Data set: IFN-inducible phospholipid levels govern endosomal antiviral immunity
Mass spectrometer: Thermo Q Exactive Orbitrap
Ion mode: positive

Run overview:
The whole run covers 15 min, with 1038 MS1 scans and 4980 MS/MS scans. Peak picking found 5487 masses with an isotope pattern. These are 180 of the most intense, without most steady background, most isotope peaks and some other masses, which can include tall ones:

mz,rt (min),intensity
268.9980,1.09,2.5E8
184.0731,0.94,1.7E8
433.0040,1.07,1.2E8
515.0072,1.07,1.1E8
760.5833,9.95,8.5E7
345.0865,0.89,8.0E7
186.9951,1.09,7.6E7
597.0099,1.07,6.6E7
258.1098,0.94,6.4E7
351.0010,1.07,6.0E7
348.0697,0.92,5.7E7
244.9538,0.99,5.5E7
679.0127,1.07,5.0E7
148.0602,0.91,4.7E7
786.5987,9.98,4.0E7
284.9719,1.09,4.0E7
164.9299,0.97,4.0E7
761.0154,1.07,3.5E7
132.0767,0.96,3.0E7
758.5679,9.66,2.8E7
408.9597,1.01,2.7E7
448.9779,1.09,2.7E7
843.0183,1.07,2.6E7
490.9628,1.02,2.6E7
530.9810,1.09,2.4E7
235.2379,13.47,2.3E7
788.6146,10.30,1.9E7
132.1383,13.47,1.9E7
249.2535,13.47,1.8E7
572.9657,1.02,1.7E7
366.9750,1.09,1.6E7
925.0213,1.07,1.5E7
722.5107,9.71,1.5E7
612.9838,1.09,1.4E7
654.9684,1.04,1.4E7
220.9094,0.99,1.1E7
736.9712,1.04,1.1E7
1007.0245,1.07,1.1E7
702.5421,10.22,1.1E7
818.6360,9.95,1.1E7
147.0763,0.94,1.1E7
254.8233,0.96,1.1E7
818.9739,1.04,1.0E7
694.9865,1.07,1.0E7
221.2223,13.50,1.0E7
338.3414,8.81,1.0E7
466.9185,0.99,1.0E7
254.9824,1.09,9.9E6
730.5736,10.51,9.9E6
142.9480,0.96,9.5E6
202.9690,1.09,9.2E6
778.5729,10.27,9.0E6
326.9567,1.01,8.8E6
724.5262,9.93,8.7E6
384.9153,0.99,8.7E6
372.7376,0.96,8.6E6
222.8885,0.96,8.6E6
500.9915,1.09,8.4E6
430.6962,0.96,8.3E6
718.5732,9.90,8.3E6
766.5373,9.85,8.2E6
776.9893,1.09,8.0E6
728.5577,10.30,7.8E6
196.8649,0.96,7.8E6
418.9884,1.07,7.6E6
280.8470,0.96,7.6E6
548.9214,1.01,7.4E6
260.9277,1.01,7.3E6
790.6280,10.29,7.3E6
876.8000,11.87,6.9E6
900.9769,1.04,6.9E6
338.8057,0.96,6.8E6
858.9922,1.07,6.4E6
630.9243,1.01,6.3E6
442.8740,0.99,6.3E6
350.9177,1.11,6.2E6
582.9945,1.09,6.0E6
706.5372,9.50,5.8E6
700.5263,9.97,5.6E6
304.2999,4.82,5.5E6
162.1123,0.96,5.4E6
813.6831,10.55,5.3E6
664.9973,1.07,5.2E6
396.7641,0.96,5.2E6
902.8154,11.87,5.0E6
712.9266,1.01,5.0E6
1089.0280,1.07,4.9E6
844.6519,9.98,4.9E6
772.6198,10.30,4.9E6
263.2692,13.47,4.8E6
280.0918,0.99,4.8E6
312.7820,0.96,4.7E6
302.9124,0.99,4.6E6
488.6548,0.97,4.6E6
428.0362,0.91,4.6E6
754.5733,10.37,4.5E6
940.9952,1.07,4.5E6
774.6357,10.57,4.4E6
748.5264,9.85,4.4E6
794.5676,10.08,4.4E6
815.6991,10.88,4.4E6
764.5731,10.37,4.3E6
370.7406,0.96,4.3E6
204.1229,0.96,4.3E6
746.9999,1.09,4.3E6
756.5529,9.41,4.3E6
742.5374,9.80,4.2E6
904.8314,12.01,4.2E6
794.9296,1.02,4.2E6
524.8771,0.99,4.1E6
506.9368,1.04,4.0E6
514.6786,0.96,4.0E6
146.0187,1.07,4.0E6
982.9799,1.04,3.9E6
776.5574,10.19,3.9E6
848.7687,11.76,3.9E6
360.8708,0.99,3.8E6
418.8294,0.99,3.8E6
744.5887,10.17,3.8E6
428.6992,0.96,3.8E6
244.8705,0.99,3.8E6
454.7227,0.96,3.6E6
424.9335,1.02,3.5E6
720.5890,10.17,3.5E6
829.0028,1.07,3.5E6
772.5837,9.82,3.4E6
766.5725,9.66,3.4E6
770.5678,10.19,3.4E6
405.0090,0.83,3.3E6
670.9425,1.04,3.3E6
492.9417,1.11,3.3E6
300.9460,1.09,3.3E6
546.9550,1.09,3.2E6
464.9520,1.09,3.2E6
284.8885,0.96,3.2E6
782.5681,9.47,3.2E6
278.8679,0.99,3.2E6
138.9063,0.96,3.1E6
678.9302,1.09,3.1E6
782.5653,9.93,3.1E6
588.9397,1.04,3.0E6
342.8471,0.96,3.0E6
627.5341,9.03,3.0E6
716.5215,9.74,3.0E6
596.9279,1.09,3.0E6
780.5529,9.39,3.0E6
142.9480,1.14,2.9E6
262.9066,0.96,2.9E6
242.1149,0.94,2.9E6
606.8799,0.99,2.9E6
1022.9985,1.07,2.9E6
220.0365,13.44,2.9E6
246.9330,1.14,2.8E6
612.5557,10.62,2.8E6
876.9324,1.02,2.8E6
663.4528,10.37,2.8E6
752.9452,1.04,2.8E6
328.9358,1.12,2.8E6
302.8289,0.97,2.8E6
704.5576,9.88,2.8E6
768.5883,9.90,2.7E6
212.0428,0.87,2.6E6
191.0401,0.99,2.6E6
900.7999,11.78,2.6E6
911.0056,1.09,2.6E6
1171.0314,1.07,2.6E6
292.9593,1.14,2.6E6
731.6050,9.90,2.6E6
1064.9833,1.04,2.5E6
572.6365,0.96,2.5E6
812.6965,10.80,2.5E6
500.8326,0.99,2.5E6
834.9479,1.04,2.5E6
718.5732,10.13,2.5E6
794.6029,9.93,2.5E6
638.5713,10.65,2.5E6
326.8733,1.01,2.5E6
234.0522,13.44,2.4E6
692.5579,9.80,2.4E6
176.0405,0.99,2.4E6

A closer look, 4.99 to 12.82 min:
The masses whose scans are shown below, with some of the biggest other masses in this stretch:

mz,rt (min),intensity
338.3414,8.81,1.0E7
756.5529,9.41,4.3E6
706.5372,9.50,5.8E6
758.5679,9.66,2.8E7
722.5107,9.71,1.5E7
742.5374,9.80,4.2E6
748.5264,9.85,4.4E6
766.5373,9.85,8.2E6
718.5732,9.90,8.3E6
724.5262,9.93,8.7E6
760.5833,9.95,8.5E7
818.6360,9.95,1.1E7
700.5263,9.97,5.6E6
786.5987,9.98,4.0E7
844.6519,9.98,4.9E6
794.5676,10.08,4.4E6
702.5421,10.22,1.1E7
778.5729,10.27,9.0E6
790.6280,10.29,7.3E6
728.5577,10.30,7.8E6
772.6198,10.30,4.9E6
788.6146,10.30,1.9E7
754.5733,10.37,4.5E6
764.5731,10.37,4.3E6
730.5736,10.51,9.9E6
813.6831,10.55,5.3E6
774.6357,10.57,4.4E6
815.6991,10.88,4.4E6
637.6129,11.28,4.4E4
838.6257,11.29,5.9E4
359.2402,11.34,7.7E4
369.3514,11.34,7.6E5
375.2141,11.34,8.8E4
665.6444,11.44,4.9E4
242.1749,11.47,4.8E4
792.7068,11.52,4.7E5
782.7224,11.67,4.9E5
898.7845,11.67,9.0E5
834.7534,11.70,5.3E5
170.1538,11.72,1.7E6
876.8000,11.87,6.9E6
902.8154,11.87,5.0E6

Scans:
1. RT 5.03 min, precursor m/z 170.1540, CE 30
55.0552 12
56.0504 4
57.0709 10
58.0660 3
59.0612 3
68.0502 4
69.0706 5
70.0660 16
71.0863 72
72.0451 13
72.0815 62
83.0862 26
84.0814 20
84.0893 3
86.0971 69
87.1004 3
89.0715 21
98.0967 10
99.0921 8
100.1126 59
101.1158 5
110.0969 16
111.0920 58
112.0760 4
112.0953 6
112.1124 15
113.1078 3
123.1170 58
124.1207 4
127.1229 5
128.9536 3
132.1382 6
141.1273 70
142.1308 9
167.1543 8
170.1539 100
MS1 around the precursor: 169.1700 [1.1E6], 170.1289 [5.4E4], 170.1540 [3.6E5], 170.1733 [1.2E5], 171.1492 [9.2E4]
C10H20NO+; most likely C10H19NO as [M+H]+. No structure assigned. Confidence 0.84.
Assigned peaks:
- m/z 170.1539 C10H20NO+ (precursor)
- m/z 141.1273 C9H17O+ (loss of CH3N)
- m/z 132.1382 C7H18NO+ (loss of C3H2)
- m/z 123.1170 C9H15+ (loss of CH5NO)
- m/z 112.1124 C7H14N+ (loss of C3H6O)
- m/z 112.0760 C6H10NO+ (loss of C4H10)
- m/z 110.0969 C7H12N+ (loss of C3H8O)
- m/z 100.1126 C6H14N+ (loss of C4H6O)
- m/z 98.0967 C6H12N+ (loss of C4H8O)
- m/z 86.0971 C5H12N+ (loss of C5H8O)
- m/z 84.0814 C5H10N+ (loss of C5H10O)
- m/z 83.0862 C6H11+ (loss of C4H9NO)
- m/z 72.0815 C4H10N+ (loss of C6H10O)
- m/z 72.0451 C3H6NO+ (loss of C7H14)
- m/z 71.0863 C5H11+ (loss of C5H9NO)
- m/z 70.0660 C4H8N+
- m/z 69.0706 C5H9+
- m/z 68.0502 C4H6N+
- m/z 58.0660 C3H8N+
- m/z 57.0709 C4H9+
- m/z 56.0504 C3H6N+
- m/z 55.0552 C4H7+

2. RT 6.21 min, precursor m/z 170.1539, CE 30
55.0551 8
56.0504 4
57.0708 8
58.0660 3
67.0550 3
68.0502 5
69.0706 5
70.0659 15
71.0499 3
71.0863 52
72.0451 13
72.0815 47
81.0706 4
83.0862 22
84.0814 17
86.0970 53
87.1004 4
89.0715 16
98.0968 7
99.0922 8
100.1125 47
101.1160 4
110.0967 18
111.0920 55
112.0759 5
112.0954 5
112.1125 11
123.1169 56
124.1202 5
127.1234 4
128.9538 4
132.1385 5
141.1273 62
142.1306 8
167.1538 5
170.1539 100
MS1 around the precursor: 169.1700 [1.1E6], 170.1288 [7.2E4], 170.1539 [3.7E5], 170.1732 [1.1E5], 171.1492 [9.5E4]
C10H20NO+; most likely C10H19NO as [M+H]+. No structure assigned. Confidence 0.84.
Assigned peaks:
- m/z 170.1539 C10H20NO+ (precursor)
- m/z 141.1273 C9H17O+ (loss of CH3N)
- m/z 132.1385 C7H18NO+ (loss of C3H2)
- m/z 123.1169 C9H15+ (loss of CH5NO)
- m/z 112.1125 C7H14N+ (loss of C3H6O)
- m/z 112.0759 C6H10NO+ (loss of C4H10)
- m/z 110.0967 C7H12N+ (loss of C3H8O)
- m/z 100.1125 C6H14N+ (loss of C4H6O)
- m/z 98.0968 C6H12N+ (loss of C4H8O)
- m/z 86.0970 C5H12N+ (loss of C5H8O)
- m/z 84.0814 C5H10N+ (loss of C5H10O)
- m/z 83.0862 C6H11+ (loss of C4H9NO)
- m/z 81.0706 C6H9+ (loss of C4H11NO)
- m/z 72.0815 C4H10N+ (loss of C6H10O)
- m/z 72.0451 C3H6NO+ (loss of C7H14)
- m/z 71.0863 C5H11+ (loss of C5H9NO)
- m/z 71.0499 C4H7O+ (loss of C6H13N)
- m/z 70.0659 C4H8N+
- m/z 69.0706 C5H9+
- m/z 68.0502 C4H6N+
- m/z 67.0550 C5H7+
- m/z 58.0660 C3H8N+
- m/z 57.0708 C4H9+
- m/z 56.0504 C3H6N+
- m/z 55.0551 C4H7+

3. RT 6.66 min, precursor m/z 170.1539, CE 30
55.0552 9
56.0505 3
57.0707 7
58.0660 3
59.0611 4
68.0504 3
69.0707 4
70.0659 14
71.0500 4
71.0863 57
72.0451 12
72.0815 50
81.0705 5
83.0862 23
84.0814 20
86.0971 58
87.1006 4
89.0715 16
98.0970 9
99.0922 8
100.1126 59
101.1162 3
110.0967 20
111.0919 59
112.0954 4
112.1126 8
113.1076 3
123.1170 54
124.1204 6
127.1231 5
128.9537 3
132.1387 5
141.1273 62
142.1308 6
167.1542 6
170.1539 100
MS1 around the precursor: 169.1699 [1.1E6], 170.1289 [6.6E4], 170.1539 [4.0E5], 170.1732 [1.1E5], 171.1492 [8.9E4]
C10H20NO+; most likely C10H19NO as [M+H]+. No structure assigned. Confidence 0.84.
Assigned peaks:
- m/z 170.1539 C10H20NO+ (precursor)
- m/z 141.1273 C9H17O+ (loss of CH3N)
- m/z 132.1387 C7H18NO+ (loss of C3H2)
- m/z 123.1170 C9H15+ (loss of CH5NO)
- m/z 112.1126 C7H14N+ (loss of C3H6O)
- m/z 110.0967 C7H12N+ (loss of C3H8O)
- m/z 100.1126 C6H14N+ (loss of C4H6O)
- m/z 98.0970 C6H12N+ (loss of C4H8O)
- m/z 86.0971 C5H12N+ (loss of C5H8O)
- m/z 84.0814 C5H10N+ (loss of C5H10O)
- m/z 83.0862 C6H11+ (loss of C4H9NO)
- m/z 81.0705 C6H9+ (loss of C4H11NO)
- m/z 72.0815 C4H10N+ (loss of C6H10O)
- m/z 72.0451 C3H6NO+ (loss of C7H14)
- m/z 71.0863 C5H11+ (loss of C5H9NO)
- m/z 71.0500 C4H7O+ (loss of C6H13N)
- m/z 70.0659 C4H8N+
- m/z 69.0707 C5H9+
- m/z 68.0504 C4H6N+
- m/z 58.0660 C3H8N+
- m/z 57.0707 C4H9+
- m/z 56.0505 C3H6N+
- m/z 55.0552 C4H7+

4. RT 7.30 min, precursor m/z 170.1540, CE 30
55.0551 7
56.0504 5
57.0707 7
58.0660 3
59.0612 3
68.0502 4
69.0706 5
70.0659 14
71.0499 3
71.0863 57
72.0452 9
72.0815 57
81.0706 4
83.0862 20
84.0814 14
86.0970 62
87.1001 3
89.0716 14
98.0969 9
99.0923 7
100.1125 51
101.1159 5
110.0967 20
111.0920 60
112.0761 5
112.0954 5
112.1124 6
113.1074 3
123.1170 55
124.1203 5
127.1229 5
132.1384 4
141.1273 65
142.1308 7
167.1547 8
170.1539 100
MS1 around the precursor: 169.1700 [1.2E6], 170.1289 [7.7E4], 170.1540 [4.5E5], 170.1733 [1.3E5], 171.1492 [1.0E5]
C10H20NO+; most likely C10H19NO as [M+H]+. No structure assigned. Confidence 0.84.
Assigned peaks:
- m/z 170.1539 C10H20NO+ (precursor)
- m/z 141.1273 C9H17O+ (loss of CH3N)
- m/z 132.1384 C7H18NO+ (loss of C3H2)
- m/z 123.1170 C9H15+ (loss of CH5NO)
- m/z 112.1124 C7H14N+ (loss of C3H6O)
- m/z 112.0761 C6H10NO+ (loss of C4H10)
- m/z 110.0967 C7H12N+ (loss of C3H8O)
- m/z 100.1125 C6H14N+ (loss of C4H6O)
- m/z 98.0969 C6H12N+ (loss of C4H8O)
- m/z 86.0970 C5H12N+ (loss of C5H8O)
- m/z 84.0814 C5H10N+ (loss of C5H10O)
- m/z 83.0862 C6H11+ (loss of C4H9NO)
- m/z 81.0706 C6H9+ (loss of C4H11NO)
- m/z 72.0815 C4H10N+ (loss of C6H10O)
- m/z 72.0452 C3H6NO+ (loss of C7H14)
- m/z 71.0863 C5H11+ (loss of C5H9NO)
- m/z 71.0499 C4H7O+ (loss of C6H13N)
- m/z 70.0659 C4H8N+
- m/z 69.0706 C5H9+
- m/z 68.0502 C4H6N+
- m/z 58.0660 C3H8N+
- m/z 57.0707 C4H9+
- m/z 56.0504 C3H6N+
- m/z 55.0551 C4H7+

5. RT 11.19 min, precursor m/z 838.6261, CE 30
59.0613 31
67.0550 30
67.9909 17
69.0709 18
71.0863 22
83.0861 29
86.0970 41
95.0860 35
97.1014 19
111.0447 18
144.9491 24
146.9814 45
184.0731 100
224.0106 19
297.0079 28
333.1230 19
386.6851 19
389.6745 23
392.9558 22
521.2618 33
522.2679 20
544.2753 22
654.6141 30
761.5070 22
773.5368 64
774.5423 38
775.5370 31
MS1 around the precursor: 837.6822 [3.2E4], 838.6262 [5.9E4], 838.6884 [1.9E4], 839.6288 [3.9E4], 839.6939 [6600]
Fragments with one fitting formula: 111.0447 C6H7O2+, 97.1014 C7H13+, 95.0860 C7H11+, 86.0970 C5H12N+, 83.0861 C6H11+, 71.0863 C5H11+, 67.0550 C5H7+.

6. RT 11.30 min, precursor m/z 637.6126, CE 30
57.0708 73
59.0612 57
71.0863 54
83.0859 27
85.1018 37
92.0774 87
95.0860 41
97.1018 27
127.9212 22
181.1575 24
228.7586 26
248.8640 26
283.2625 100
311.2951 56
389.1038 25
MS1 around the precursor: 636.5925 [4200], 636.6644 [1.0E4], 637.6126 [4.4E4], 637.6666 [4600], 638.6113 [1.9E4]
Best ion formula, uncertain: C41H81O4+.

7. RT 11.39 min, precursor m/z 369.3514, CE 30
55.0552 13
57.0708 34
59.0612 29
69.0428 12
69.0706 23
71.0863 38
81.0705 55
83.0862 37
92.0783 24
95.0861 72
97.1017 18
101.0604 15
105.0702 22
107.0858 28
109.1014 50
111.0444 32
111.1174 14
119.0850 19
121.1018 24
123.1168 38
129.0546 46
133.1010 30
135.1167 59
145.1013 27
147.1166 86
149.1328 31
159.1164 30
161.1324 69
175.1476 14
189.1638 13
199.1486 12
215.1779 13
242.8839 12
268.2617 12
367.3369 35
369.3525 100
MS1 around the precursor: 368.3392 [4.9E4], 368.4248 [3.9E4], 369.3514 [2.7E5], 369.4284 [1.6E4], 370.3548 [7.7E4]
[M+H-2H2O]+ of C27H48O2; a weak lead is 5-beta-cholestan-3-beta,6-beta-diol, CC(C)CCCC(C)C1CCC2C3CC(O)C4CC(O)CCC4(C)C3CCC12C or something close to it. Confidence 0.66. Class: Steroids and steroid derivatives.
Assigned peaks:
- m/z 369.3525 C27H45+ (precursor)
- m/z 199.1486 C15H19+
- m/z 189.1638 C14H21+
- m/z 161.1324 C12H17+
- m/z 159.1164 C12H15+
- m/z 149.1328 C11H17+
- m/z 147.1166 C11H15+
- m/z 145.1013 C11H13+
- m/z 135.1167 C10H15+
- m/z 133.1010 C10H13+
- m/z 123.1168 C9H15+
- m/z 121.1018 C9H13+
- m/z 119.0850 C9H11+
- m/z 111.1174 C8H15+
- m/z 109.1014 C8H13+
- m/z 107.0858 C8H11+
- m/z 105.0702 C8H9+
- m/z 97.1017 C7H13+
- m/z 95.0861 C7H11+
- m/z 83.0862 C6H11+
- m/z 81.0705 C6H9+
- m/z 71.0863 C5H11+
- m/z 69.0706 C5H9+
- m/z 57.0708 C4H9+
- m/z 55.0552 C4H7+

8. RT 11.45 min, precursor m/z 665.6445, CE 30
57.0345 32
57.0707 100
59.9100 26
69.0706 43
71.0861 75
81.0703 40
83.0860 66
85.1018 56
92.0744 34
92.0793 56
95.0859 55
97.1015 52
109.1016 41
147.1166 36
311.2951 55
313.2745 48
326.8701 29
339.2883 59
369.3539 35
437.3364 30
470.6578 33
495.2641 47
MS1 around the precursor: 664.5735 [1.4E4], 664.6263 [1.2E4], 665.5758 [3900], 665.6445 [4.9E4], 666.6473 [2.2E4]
Best ion formula, uncertain: C43H85O4+. Confidence 0.54.
Assigned peaks:
- m/z 313.2745 C19H37O3+
- m/z 311.2951 C20H39O2+
- m/z 147.1166 C11H15+
- m/z 109.1016 C8H13+
- m/z 97.1015 C7H13+
- m/z 95.0859 C7H11+
- m/z 85.1018 C6H13+
- m/z 83.0860 C6H11+
- m/z 81.0703 C6H9+
- m/z 71.0861 C5H11+
- m/z 69.0706 C5H9+
- m/z 57.0707 C4H9+
- m/z 57.0345 C3H5O+

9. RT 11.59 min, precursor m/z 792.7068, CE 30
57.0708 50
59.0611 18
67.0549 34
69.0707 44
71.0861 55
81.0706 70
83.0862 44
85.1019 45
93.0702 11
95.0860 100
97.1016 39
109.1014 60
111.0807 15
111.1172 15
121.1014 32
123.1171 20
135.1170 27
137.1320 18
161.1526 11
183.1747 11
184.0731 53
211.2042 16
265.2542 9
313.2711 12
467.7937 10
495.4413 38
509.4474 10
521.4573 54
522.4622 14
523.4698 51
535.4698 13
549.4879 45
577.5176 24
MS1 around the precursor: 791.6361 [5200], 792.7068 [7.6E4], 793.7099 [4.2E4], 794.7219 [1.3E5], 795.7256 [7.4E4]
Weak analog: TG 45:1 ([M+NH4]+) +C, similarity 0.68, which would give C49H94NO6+. Fragments with one fitting formula: 135.1170 C10H15+, 123.1171 C9H15+, 121.1014 C9H13+, 111.1172 C8H15+, 111.0807 C7H11O+, 109.1014 C8H13+, 97.1016 C7H13+, 95.0860 C7H11+, 93.0702 C7H9+, 85.1019 C6H13+, 83.0862 C6H11+, 81.0706 C6H9+, 71.0861 C5H11+, 67.0549 C5H7+, 59.0611 C2H7N2+.

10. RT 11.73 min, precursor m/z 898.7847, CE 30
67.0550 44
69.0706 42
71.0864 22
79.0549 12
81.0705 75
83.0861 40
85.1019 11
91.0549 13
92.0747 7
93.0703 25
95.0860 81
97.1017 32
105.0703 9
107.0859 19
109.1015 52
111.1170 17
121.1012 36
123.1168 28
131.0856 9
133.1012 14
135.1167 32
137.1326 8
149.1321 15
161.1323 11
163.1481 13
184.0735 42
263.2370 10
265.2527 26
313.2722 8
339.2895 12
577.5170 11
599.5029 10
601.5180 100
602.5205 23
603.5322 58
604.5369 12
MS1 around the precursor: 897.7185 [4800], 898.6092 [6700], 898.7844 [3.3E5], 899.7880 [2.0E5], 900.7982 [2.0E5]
[M+NH4]+ of TG 54:5, C57H100O6 (rule-based lipid annotation).
Assigned peaks:
- m/z 339.2895 C21H39O3+
- m/z 265.2527 C18H33O+
- m/z 263.2370 C18H31O+
- m/z 163.1481 C12H19+
- m/z 161.1323 C12H17+
- m/z 149.1321 C11H17+
- m/z 137.1326 C10H17+
- m/z 135.1167 C10H15+
- m/z 133.1012 C10H13+
- m/z 131.0856 C10H11+
- m/z 123.1168 C9H15+
- m/z 121.1012 C9H13+
- m/z 111.1170 C8H15+
- m/z 109.1015 C8H13+
- m/z 107.0859 C8H11+
- m/z 105.0703 C8H9+
- m/z 97.1017 C7H13+
- m/z 95.0860 C7H11+
- m/z 93.0703 C7H9+
- m/z 91.0549 C7H7+
- m/z 85.1019 C6H13+
- m/z 83.0861 C6H11+
- m/z 81.0705 C6H9+
- m/z 79.0549 C6H7+
- m/z 71.0864 C5H11+
- m/z 69.0706 C5H9+
- m/z 67.0550 C5H7+

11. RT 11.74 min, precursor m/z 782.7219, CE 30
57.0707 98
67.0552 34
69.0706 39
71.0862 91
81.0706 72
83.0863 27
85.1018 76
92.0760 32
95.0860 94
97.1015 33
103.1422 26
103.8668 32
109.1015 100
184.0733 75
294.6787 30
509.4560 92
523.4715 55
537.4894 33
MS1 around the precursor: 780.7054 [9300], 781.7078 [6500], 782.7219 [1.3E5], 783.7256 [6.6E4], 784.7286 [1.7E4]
Lipid: TG 45:0 (C48H92O6, [M+NH4]+).
Assigned peaks:
- m/z 537.4894 C34H65O4+
- m/z 109.1015 C8H13+
- m/z 97.1015 C7H13+
- m/z 95.0860 C7H11+
- m/z 85.1018 C6H13+
- m/z 83.0863 C6H11+
- m/z 81.0706 C6H9+
- m/z 71.0862 C5H11+
- m/z 69.0706 C5H9+
- m/z 67.0552 C5H7+
- m/z 57.0707 C4H9+

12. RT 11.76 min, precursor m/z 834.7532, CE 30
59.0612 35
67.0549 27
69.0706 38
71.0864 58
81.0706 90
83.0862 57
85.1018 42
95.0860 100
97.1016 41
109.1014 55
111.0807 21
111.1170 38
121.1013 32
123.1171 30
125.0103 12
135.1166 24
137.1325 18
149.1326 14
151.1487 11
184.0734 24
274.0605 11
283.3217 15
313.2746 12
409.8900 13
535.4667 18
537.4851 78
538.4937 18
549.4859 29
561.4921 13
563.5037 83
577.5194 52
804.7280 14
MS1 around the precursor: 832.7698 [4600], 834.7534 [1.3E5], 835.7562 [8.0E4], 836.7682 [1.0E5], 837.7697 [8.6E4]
Best ion formula, uncertain: C52H100NO6+.
Assigned peaks:
- m/z 577.5194 C37H69O4+
- m/z 563.5037 C36H67O4+
- m/z 313.2746 C19H37O3+
- m/z 151.1487 C11H19+
- m/z 149.1326 C11H17+
- m/z 137.1325 C10H17+
- m/z 135.1166 C10H15+
- m/z 123.1171 C9H15+
- m/z 121.1013 C9H13+
- m/z 111.1170 C8H15+
- m/z 111.0807 C7H11O+
- m/z 109.1014 C8H13+
- m/z 97.1016 C7H13+
- m/z 95.0860 C7H11+
- m/z 85.1018 C6H13+
- m/z 83.0862 C6H11+
- m/z 81.0706 C6H9+
- m/z 71.0864 C5H11+
- m/z 69.0706 C5H9+
- m/z 67.0549 C5H7+

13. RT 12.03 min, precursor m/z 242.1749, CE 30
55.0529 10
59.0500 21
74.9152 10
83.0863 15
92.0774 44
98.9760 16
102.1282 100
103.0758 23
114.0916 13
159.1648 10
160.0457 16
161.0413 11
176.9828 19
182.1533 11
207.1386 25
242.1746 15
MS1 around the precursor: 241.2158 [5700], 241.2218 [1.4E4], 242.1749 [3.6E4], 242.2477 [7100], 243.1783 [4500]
Best ion formula, uncertain: C13H24NO3+. A better scan would help confirm this. Confidence 0.82.
Assigned peaks:
- m/z 242.1746 C13H24NO3+ (precursor)
- m/z 207.1386 C13H19O2+ (loss of H2O + NH3)
- m/z 114.0916 C6H12NO+
- m/z 103.0758 C5H11O2+
- m/z 102.1282 C6H16N+
- m/z 83.0863 C6H11+
- m/z 59.0500 C3H7O+

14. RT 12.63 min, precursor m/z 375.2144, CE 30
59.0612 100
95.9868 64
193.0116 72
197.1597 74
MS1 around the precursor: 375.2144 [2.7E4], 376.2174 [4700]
Composition C17H36KO6+; not identified further. Another ion of the same compound would help confirm this. Some main peaks are unassigned, so the spectrum may be mixed.

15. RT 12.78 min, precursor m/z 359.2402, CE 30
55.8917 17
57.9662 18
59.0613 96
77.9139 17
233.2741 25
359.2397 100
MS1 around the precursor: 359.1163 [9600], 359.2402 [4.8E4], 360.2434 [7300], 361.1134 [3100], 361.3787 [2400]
Best ion formula, uncertain: C17H36NaO6+. Another ion of the same compound would help confirm this. Some main peaks are unassigned, so the spectrum may be mixed.

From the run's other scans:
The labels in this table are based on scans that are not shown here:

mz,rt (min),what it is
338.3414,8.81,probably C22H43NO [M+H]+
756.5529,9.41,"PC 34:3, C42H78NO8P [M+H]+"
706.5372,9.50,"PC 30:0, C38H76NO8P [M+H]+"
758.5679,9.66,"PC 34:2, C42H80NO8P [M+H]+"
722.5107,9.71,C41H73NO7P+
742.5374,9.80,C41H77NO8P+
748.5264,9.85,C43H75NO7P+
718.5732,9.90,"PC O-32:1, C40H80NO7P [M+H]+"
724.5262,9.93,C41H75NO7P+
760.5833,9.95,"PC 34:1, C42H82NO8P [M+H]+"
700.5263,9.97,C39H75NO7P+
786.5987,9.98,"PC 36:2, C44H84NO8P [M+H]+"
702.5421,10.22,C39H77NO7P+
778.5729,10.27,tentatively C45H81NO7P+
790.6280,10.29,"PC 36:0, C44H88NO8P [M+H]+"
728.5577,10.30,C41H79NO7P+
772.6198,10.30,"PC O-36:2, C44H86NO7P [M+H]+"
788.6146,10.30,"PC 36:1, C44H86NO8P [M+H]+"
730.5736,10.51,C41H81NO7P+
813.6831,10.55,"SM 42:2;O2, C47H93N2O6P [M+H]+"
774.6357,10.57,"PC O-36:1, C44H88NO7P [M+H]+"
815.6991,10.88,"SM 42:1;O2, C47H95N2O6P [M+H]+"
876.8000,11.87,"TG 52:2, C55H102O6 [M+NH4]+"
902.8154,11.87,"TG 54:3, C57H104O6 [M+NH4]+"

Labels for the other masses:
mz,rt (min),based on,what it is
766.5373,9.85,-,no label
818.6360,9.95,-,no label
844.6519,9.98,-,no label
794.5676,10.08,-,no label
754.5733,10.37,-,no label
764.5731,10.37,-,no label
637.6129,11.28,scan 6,tentatively C41H81O4+
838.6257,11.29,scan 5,no label
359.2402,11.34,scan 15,tentatively C17H36NaO6+ (the spectrum may be mixed)
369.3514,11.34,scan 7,"tentatively 5-beta-cholestan-3-beta,6-beta-diol or an isomer, C27H48O2 [M+H-2H2O]+"
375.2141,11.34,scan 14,probably C17H36KO6+ (the spectrum may be mixed)
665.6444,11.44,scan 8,tentatively C43H85O4+
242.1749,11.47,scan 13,tentatively C13H24NO3+
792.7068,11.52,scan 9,no label
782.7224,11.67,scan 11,"TG 45:0, C48H92O6 [M+NH4]+"
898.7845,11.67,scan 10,"TG 54:5, C57H100O6 [M+NH4]+"
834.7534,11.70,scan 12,tentatively C52H100NO6+
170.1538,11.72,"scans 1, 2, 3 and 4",probably C10H19NO [M+H]+